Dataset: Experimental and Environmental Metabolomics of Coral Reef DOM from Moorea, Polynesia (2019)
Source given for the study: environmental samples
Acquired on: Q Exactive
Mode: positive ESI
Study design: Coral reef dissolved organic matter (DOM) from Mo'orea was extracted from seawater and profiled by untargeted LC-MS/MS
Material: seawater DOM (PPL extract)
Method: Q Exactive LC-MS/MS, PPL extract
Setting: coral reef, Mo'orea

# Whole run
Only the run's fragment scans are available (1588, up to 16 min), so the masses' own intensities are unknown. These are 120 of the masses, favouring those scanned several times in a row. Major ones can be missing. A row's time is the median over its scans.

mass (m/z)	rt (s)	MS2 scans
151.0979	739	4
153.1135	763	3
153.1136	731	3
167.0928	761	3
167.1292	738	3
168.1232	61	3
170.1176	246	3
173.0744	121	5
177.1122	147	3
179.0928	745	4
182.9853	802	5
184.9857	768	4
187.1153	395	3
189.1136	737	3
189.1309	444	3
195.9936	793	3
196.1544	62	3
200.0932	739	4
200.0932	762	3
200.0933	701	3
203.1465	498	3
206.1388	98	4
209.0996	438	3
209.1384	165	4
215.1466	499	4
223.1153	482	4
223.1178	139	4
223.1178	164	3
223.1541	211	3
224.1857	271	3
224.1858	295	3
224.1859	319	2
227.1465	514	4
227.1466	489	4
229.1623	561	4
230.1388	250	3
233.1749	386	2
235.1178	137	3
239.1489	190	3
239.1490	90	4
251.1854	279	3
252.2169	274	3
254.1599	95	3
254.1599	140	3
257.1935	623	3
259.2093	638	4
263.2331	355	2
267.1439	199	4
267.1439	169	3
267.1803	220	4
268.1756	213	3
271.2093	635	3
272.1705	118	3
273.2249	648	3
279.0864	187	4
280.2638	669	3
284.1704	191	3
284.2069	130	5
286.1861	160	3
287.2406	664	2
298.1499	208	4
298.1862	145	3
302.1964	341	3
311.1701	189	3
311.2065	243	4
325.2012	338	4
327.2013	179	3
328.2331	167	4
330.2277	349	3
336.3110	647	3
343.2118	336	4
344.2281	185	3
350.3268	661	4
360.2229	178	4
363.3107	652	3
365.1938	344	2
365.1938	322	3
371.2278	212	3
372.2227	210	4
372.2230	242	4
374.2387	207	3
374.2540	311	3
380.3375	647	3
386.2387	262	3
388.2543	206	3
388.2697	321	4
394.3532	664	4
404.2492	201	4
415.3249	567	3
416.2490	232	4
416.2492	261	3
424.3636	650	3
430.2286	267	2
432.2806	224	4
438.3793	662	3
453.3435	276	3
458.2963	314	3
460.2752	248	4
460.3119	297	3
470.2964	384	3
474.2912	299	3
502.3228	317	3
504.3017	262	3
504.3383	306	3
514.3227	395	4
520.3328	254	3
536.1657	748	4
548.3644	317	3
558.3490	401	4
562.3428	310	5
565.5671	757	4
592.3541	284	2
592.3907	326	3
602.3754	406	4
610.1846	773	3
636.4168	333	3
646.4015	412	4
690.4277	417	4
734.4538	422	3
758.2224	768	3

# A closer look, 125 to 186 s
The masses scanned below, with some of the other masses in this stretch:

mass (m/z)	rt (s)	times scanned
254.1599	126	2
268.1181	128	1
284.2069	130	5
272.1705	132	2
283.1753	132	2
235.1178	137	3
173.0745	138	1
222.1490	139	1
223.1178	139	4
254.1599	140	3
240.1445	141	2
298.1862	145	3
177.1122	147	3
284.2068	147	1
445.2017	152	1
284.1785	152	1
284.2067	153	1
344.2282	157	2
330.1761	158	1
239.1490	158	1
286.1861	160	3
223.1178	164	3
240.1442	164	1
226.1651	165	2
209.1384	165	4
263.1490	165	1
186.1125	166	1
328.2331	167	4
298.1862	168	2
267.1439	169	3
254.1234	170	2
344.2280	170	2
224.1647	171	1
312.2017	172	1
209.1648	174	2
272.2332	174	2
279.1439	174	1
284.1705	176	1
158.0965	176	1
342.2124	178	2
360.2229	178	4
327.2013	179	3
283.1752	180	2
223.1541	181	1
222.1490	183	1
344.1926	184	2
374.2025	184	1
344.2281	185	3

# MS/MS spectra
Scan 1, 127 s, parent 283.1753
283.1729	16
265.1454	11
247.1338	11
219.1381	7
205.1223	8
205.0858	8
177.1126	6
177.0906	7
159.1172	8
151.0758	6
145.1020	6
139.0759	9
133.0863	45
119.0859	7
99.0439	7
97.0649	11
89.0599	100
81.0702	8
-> Tentatively Hexaethylene glycol, OCCOCCOCCOCCOCCOCCO (C12H26O7, [M+H]+). Confidence 0.56.
Candidates for C12H26O7 [M+H]+, with the chance of each:
  56% Hexaethylene glycol, OCCOCCOCCOCCOCCOCCO
  44% other
Peak formulas, by exact mass:
  81.0702 C6H9+
  89.0599 C4H9O2+
  97.0649 C6H9O+
  99.0439 C5H7O2+
  119.0859 C9H11+
  139.0759 C8H11O2+
  145.1020 C11H13+
  151.0758 C9H11O2+
  177.1126 C8H17O4+
  283.1729 C12H27O7+ precursor

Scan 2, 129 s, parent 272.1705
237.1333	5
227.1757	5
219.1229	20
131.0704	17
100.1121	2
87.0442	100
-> C10H26NO7+; most likely C10H22O7 as [M+NH4]+. No structure assigned. Confidence 0.83.
Peak formulas, by exact mass:
  87.0442 C4H7O2+
  131.0704 C6H11O3+
  219.1229 C10H19O5+ (2 H2O + NH3 lost)
  237.1333 C10H21O6+ (H2O + NH3 lost)

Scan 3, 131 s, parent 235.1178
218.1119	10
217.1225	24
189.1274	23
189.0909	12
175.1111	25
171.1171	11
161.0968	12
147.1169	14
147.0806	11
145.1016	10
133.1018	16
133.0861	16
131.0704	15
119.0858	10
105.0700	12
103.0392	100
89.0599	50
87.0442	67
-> Best ion formula, uncertain: C10H19O6+. Confidence 0.52.
Peak formulas, by exact mass:
  87.0442 C4H7O2+
  89.0599 C4H9O2+
  103.0392 C4H7O3+
  105.0700 C8H9+
  119.0858 C9H11+
  131.0704 C6H11O3+

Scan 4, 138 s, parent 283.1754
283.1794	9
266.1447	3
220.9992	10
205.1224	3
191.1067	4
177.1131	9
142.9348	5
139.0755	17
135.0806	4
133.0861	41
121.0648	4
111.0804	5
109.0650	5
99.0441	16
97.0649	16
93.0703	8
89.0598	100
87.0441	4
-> Likely Hexaethylene glycol, OCCOCCOCCOCCOCCOCCO (C12H26O7, [M+H]+). Confidence 0.80.
Candidates for C12H26O7 [M+H]+, with the chance of each:
  80% Hexaethylene glycol, OCCOCCOCCOCCOCCOCCO
  20% other
Peak formulas, by exact mass:
  89.0598 C4H9O2+ (*CCOCCO)
  93.0703 C7H9+
  97.0649 C6H9O+
  99.0441 C5H7O2+
  109.0650 C7H9O+
  111.0804 C7H11O+
  139.0755 C8H11O2+
  177.1131 C8H17O4+ (*CCOCCOCCOCCO)

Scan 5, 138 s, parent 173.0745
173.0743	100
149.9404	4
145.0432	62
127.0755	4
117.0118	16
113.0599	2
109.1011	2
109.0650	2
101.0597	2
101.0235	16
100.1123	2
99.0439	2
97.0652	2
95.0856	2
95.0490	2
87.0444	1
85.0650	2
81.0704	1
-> C7H13N2OS+; most likely C7H12N2OS as [M+H]+. No structure assigned. Confidence 0.90.
Peak formulas, by exact mass:
  117.0118 C3H5N2OS+ (C4H8 lost)
  145.0432 C5H9N2OS+ (C2H4 lost)
  173.0743 C7H13N2OS+ precursor

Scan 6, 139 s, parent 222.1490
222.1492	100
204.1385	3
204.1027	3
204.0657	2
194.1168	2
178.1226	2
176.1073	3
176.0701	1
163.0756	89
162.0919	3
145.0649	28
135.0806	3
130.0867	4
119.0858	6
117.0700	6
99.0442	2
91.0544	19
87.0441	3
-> Ion formula C13H20NO2+; adduct and structure open. Confidence 1.00.
Peak formulas, by exact mass:
  91.0544 C7H7+
  117.0700 C9H9+
  119.0858 C9H11+
  130.0867 C6H12NO2+ (C7H8 lost)
  145.0649 C10H9O+
  163.0756 C10H11O2+ (C3H9N lost)
  222.1492 C13H20NO2+ precursor

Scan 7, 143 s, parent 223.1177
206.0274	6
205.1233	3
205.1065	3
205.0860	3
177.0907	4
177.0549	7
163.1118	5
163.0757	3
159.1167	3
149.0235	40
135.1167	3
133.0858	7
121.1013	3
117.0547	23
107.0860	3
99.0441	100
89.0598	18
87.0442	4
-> C9H19O6+; most likely C9H18O6 as [M+H]+. No structure assigned. Confidence 0.93.
Candidates for C9H18O6 [M+H]+, with the chance of each:
  21% 2-[2-(2-hydroxyethoxy)ethoxy]ethyl 2-hydroxypropanoate, CC(O)C(=O)OCCOCCOCCO
  12% O=C(CCO)OCCOCCOCCO (in silico)
  67% other
Peak formulas, by exact mass:
  87.0442 C4H7O2+
  89.0598 C4H9O2+
  99.0441 C5H7O2+
  117.0547 C5H9O3+

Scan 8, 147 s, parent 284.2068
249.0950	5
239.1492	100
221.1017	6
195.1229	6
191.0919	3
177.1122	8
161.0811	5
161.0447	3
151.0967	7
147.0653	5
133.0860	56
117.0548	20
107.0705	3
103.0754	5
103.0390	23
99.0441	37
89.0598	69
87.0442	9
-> C12H30NO6+; most likely C12H26O6 as [M+NH4]+. No structure assigned. Confidence 0.88.
Peak formulas, by exact mass:
  87.0442 C4H7O2+
  89.0598 C4H9O2+
  99.0441 C5H7O2+
  103.0390 C4H7O3+
  103.0754 C5H11O2+
  117.0548 C5H9O3+
  147.0653 C6H11O4+
  151.0967 C6H15O4+
  195.1229 C8H19O5+ (C4H11NO lost)
  239.1492 C10H23O6+ (C2H7N lost)

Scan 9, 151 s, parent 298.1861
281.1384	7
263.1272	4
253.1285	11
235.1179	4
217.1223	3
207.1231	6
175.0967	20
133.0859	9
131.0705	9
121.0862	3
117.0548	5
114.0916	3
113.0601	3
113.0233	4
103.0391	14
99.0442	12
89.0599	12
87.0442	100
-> C12H28NO7+; most likely C12H24O7 as [M+NH4]+. No structure assigned. Confidence 0.94.
Candidates for C12H24O7 [M+NH4]+, with the chance of each:
  19% O=CCOCCOCCOCCOCCOCCO
  6% 1,4,7,10,13,16-hexaoxacyclooctadecan-2-ol, OC1COCCOCCOCCOCCOCCO1
  75% other
Peak formulas, by exact mass:
  87.0442 C4H7O2+
  89.0599 C4H9O2+
  99.0442 C5H7O2+
  103.0391 C4H7O3+
  113.0233 C5H5O3+
  117.0548 C5H9O3+
  131.0705 C6H11O3+
  207.1231 C9H19O5+ (C3H9NO2 lost)
  253.1285 C10H21O7+ (C2H7N lost)

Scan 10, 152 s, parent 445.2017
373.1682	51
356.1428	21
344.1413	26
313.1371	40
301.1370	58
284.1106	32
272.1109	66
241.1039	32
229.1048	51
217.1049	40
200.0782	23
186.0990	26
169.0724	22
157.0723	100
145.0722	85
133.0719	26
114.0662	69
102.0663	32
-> Candidate ion formulas, none certain: C21H29N6O3S+ 0.09. Small ions: 169.0724 C6H9N4O2+, 114.0662 C4H8N3O+, 102.0663 C3H8N3O+.

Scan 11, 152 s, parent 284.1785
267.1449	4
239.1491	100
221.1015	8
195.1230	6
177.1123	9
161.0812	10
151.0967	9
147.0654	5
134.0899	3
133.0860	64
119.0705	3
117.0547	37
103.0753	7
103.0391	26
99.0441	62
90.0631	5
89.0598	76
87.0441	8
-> Tentatively Hexaethylene glycol, OCCOCCOCCOCCOCCOCCO (C12H26O7, [M+H]+). The selected precursor is its M+1 isotope peak. Confidence 0.64.

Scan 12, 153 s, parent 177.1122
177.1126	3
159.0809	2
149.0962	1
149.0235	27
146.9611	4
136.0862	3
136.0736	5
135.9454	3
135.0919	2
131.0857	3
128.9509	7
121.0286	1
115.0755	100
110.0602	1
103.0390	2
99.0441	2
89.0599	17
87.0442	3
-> C8H17O4+; most likely C8H16O4 as [M+H]+. No structure assigned. Confidence 0.77.
Peak formulas, by exact mass:
  89.0599 C4H9O2+ (C4H8O2 lost)
  115.0755 C6H11O2+ (C2H6O2 lost)
  177.1126 C8H17O4+ precursor

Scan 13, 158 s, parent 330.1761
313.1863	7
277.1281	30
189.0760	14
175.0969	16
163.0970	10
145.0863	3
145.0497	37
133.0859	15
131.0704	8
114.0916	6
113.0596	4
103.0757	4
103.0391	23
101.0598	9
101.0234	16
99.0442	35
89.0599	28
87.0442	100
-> C12H28NO9+; most likely C12H24O9 as [M+NH4]+. No structure assigned. Confidence 0.86.
Peak formulas, by exact mass:
  87.0442 C4H7O2+
  89.0599 C4H9O2+
  99.0442 C5H7O2+
  101.0234 C4H5O3+
  101.0598 C5H9O2+
  103.0391 C4H7O3+
  131.0704 C6H11O3+
  145.0497 C6H9O4+
  163.0970 C7H15O4+
  175.0969 C8H15O4+
  277.1281 C12H21O7+ (2 H2O + NH3 lost)

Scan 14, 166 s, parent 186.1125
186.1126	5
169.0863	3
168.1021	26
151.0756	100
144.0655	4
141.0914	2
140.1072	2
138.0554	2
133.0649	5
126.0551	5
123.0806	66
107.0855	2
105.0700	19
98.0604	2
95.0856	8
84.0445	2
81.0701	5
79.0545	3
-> Ion formula C9H16NO3+; adduct and structure open. Confidence 1.00.
Peak formulas, by exact mass:
  81.0701 C6H9+
  95.0856 C7H11+ (C2H5NO3 lost)
  105.0700 C8H9+
  123.0806 C8H11O+ (CH5NO2 lost)
  126.0551 C6H8NO2+ (C3H8O lost)
  133.0649 C9H9O+ (2 H2O + NH3 lost)
  151.0756 C9H11O2+ (H2O + NH3 lost)
  168.1021 C9H14NO2+ (H2O lost)
  186.1126 C9H16NO3+ precursor

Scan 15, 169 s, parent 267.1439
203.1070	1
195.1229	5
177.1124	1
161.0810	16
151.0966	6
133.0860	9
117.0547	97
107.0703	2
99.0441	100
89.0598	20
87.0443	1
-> Ion formula C11H23O7+; adduct and structure open. Confidence 1.00.
Peak formulas, by exact mass:
  89.0598 C4H9O2+
  99.0441 C5H7O2+
  117.0547 C5H9O3+
  151.0966 C6H15O4+
  161.0810 C7H13O4+
  195.1229 C8H19O5+ (C3H4O2 lost)

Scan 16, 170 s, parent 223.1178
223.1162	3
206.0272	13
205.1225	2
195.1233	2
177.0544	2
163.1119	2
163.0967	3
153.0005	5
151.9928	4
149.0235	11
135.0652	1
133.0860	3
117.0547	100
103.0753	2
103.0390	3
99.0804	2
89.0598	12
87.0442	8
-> C9H19O6+; most likely C9H18O6 as [M+H]+. No structure assigned. Confidence 0.99.
Candidates for C9H18O6 [M+H]+, with the chance of each:
  13% 2-[2-(2-hydroxyethoxy)ethoxy]ethyl 2-methoxyacetate, COCC(=O)OCCOCCOCCO
  10% methyl 2-[2-[2-(2-hydroxyethoxy)ethoxy]ethoxy]acetate, COC(=O)COCCOCCOCCO
  77% other
Peak formulas, by exact mass:
  87.0442 C4H7O2+
  89.0598 C4H9O2+
  117.0547 C5H9O3+
  223.1162 C9H19O6+ precursor

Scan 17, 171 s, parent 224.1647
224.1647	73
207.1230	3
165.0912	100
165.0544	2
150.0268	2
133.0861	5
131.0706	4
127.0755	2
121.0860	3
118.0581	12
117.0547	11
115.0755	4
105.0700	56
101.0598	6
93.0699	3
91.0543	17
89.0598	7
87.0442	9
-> Ion formula C13H22NO2+; adduct and structure open. Confidence 1.00.
Peak formulas, by exact mass:
  87.0442 C4H7O2+
  91.0543 C7H7+
  101.0598 C5H9O2+
  105.0700 C8H9+
  115.0755 C6H11O2+
  165.0912 C10H13O2+ (C3H9N lost)
  224.1647 C13H22NO2+ precursor

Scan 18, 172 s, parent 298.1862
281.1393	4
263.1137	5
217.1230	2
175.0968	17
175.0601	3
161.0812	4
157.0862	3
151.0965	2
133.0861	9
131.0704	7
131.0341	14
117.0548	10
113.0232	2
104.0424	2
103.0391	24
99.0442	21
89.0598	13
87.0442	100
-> C12H28NO7+; most likely C12H24O7 as [M+NH4]+. No structure assigned. Confidence 0.94.
Candidates for C12H24O7 [M+NH4]+, with the chance of each:
  19% O=CCOCCOCCOCCOCCOCCO
  6% 1,4,7,10,13,16-hexaoxacyclooctadecan-2-ol, OC1COCCOCCOCCOCCOCCO1
  75% other
Peak formulas, by exact mass:
  87.0442 C4H7O2+
  89.0598 C4H9O2+
  99.0442 C5H7O2+
  103.0391 C4H7O3+
  117.0548 C5H9O3+
  131.0341 C5H7O4+
  131.0704 C6H11O3+

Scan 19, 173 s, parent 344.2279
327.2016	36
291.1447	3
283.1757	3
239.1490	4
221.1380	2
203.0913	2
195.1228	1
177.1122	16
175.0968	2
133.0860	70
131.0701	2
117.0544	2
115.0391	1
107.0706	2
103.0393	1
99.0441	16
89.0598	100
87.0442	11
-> heptaethylene glycol, OCCOCCOCCOCCOCCOCCOCCO; C14H30O8, [M+NH4]+. No standard was run. Confidence 0.95. Likely class: Organooxygen compounds.
Candidates for C14H30O8 [M+NH4]+, with the chance of each:
  95% heptaethylene glycol, OCCOCCOCCOCCOCCOCCOCCO
  5% other
Peak formulas, by exact mass:
  87.0442 C4H7O2+
  89.0598 C4H9O2+ (*CCOCCO)
  99.0441 C5H7O2+
  177.1122 C8H17O4+ (*CCOCCOCCOCCO)
  327.2016 C14H31O8+ (NH3 lost)

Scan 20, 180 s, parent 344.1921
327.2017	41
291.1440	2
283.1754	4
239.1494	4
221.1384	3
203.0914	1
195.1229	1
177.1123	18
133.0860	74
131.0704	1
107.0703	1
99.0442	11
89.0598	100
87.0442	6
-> Small ions: 99.0442 C5H7O2+, 89.0598 C4H9O2+, 87.0442 C4H7O2+. Possible markers: 89.0598 (polyethylene glycol unit).

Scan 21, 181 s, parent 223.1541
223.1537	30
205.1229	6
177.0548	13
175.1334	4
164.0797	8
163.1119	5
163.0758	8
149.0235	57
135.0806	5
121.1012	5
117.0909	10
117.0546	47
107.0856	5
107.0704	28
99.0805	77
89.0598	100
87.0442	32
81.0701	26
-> C10H23O5+; most likely C10H22O5 as [M+H]+. No structure assigned. Confidence 0.97.
Peak formulas, by exact mass:
  81.0701 C6H9+
  87.0442 C4H7O2+
  89.0598 C4H9O2+
  99.0805 C6H11O+
  107.0704 C4H11O3+
  107.0856 C8H11+
  117.0546 C5H9O3+
  117.0909 C6H13O2+
  121.1012 C9H13+
  135.0806 C9H11O+
  175.1334 C9H19O3+ (CH4O2 lost)
  223.1537 C10H23O5+ precursor

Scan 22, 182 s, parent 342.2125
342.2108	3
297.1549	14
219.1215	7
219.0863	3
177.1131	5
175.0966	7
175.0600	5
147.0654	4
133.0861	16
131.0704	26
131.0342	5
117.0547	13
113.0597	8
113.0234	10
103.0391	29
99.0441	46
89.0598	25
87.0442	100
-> C14H32NO8+; most likely C14H28O8 as [M+NH4]+. No structure assigned. Confidence 0.98.
Peak formulas, by exact mass:
  87.0442 C4H7O2+
  89.0598 C4H9O2+
  99.0441 C5H7O2+
  103.0391 C4H7O3+
  113.0234 C5H5O3+
  113.0597 C6H9O2+
  117.0547 C5H9O3+
  131.0342 C5H7O4+
  131.0704 C6H11O3+
  147.0654 C6H11O4+
  175.0600 C7H11O5+
  175.0966 C8H15O4+
  177.1131 C8H17O4+
  297.1549 C12H25O8+ (C2H7N lost)
  342.2108 C14H32NO8+ precursor

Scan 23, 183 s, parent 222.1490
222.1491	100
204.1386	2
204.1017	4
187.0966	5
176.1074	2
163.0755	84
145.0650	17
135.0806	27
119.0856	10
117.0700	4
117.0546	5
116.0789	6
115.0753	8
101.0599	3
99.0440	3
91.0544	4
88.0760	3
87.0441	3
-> Ion formula C13H20NO2+; adduct and structure open. Confidence 1.00.
Peak formulas, by exact mass:
  91.0544 C7H7+
  99.0440 C5H7O2+
  115.0753 C6H11O2+
  117.0700 C9H9+
  119.0856 C9H11+
  135.0806 C9H11O+ (C4H9NO lost)
  145.0650 C10H9O+
  163.0755 C10H11O2+ (C3H9N lost)
  222.1491 C13H20NO2+ precursor

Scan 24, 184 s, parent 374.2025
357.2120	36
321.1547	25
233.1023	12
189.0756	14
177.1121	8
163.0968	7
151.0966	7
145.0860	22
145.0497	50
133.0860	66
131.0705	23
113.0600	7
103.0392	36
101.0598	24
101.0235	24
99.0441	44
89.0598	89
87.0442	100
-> Best ion formula, uncertain: C14H32NO10+. Confidence 0.61.
Peak formulas, by exact mass:
  87.0442 C4H7O2+
  89.0598 C4H9O2+
  99.0441 C5H7O2+
  101.0235 C4H5O3+
  101.0598 C5H9O2+
  103.0392 C4H7O3+
  113.0600 C6H9O2+
  131.0705 C6H11O3+
  145.0497 C6H9O4+
  145.0860 C7H13O3+
  151.0966 C6H15O4+
  163.0968 C7H15O4+
  177.1121 C8H17O4+
  189.0756 C8H13O5+
  321.1547 C14H25O8+ (2 H2O + NH3 lost)

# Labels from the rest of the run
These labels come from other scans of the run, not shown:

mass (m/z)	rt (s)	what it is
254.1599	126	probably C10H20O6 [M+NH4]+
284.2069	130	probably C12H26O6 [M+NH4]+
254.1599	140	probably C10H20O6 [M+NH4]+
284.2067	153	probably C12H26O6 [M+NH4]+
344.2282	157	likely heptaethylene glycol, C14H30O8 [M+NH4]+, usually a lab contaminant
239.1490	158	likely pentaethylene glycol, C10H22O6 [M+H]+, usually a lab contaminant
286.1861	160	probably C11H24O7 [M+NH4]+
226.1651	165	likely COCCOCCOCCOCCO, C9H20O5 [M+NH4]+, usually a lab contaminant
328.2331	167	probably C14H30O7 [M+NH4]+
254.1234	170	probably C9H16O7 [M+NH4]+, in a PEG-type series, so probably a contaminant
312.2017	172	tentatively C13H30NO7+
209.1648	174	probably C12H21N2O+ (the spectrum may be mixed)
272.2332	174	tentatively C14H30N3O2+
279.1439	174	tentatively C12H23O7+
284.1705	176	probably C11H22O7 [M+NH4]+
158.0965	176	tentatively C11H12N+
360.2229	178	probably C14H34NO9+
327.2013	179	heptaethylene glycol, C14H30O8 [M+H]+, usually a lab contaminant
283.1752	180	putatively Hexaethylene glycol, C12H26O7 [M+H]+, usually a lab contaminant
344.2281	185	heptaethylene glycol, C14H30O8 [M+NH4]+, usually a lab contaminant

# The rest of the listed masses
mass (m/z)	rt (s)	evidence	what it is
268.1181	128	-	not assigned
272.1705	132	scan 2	probably C10H22O7 [M+NH4]+
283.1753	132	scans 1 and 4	likely Hexaethylene glycol, C12H26O7 [M+H]+, usually a lab contaminant
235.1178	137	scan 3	tentatively C10H19O6+
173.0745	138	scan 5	probably C7H12N2OS [M+H]+
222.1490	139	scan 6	C13H20NO2+
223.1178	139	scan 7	probably C9H18O6 [M+H]+, in a PEG-type series, so probably a contaminant
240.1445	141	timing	probably [M+NH4]+ of the molecule that gives 223.1178 (C9H18O6), in a PEG-type series, so probably a contaminant
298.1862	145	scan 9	probably C12H24O7 [M+NH4]+
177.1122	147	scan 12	probably C8H16O4 [M+H]+
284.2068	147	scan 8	probably C12H26O6 [M+NH4]+
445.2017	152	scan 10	not assigned
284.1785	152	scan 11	perhaps an isotope peak of C12H27O7+
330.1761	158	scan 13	probably C12H24O9 [M+NH4]+
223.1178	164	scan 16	probably C9H18O6 [M+H]+, in a PEG-type series, so probably a contaminant
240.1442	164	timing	probably [M+NH4]+ of the molecule that gives 223.1178 (C9H18O6), in a PEG-type series, so probably a contaminant
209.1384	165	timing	probably [M+H]+ of the molecule that gives 226.1651 (likely COCCOCCOCCOCCO), usually a lab contaminant
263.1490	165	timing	probably [M+H-H2O]+ of the molecule that gives 298.1862 (C12H24O7)
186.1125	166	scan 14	C9H16NO3+
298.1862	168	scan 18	probably C12H24O7 [M+NH4]+
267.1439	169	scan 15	C11H23O7+, in a PEG-type series, so probably a contaminant
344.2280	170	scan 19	heptaethylene glycol, C14H30O8 [M+NH4]+, usually a lab contaminant
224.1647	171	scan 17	C13H22NO2+
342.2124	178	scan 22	probably C14H28O8 [M+NH4]+
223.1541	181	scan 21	probably C10H22O5 [M+H]+
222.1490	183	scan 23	C13H20NO2+
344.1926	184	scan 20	not assigned
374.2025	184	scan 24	tentatively C14H32NO10+

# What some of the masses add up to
- At 139 s, 2 masses probably come from one molecule, C9H18O6, in a PEG-type series, so probably a contaminant: 223.1178 [M+H]+ and 240.1445 [M+NH4]+.
- At 164 s, 2 masses probably come from one molecule, C9H18O6, in a PEG-type series, so probably a contaminant: 223.1178 [M+H]+ and 240.1442 [M+NH4]+.
- At 165 s, 2 masses probably come from one molecule, likely COCCOCCOCCOCCO (C9H20O5), usually a lab contaminant: 226.1651 [M+NH4]+ and 209.1384 [M+H]+.
- At 168 s, 2 masses probably come from one molecule, C12H24O7: 298.1862 [M+NH4]+ and 263.1490 [M+H-H2O]+.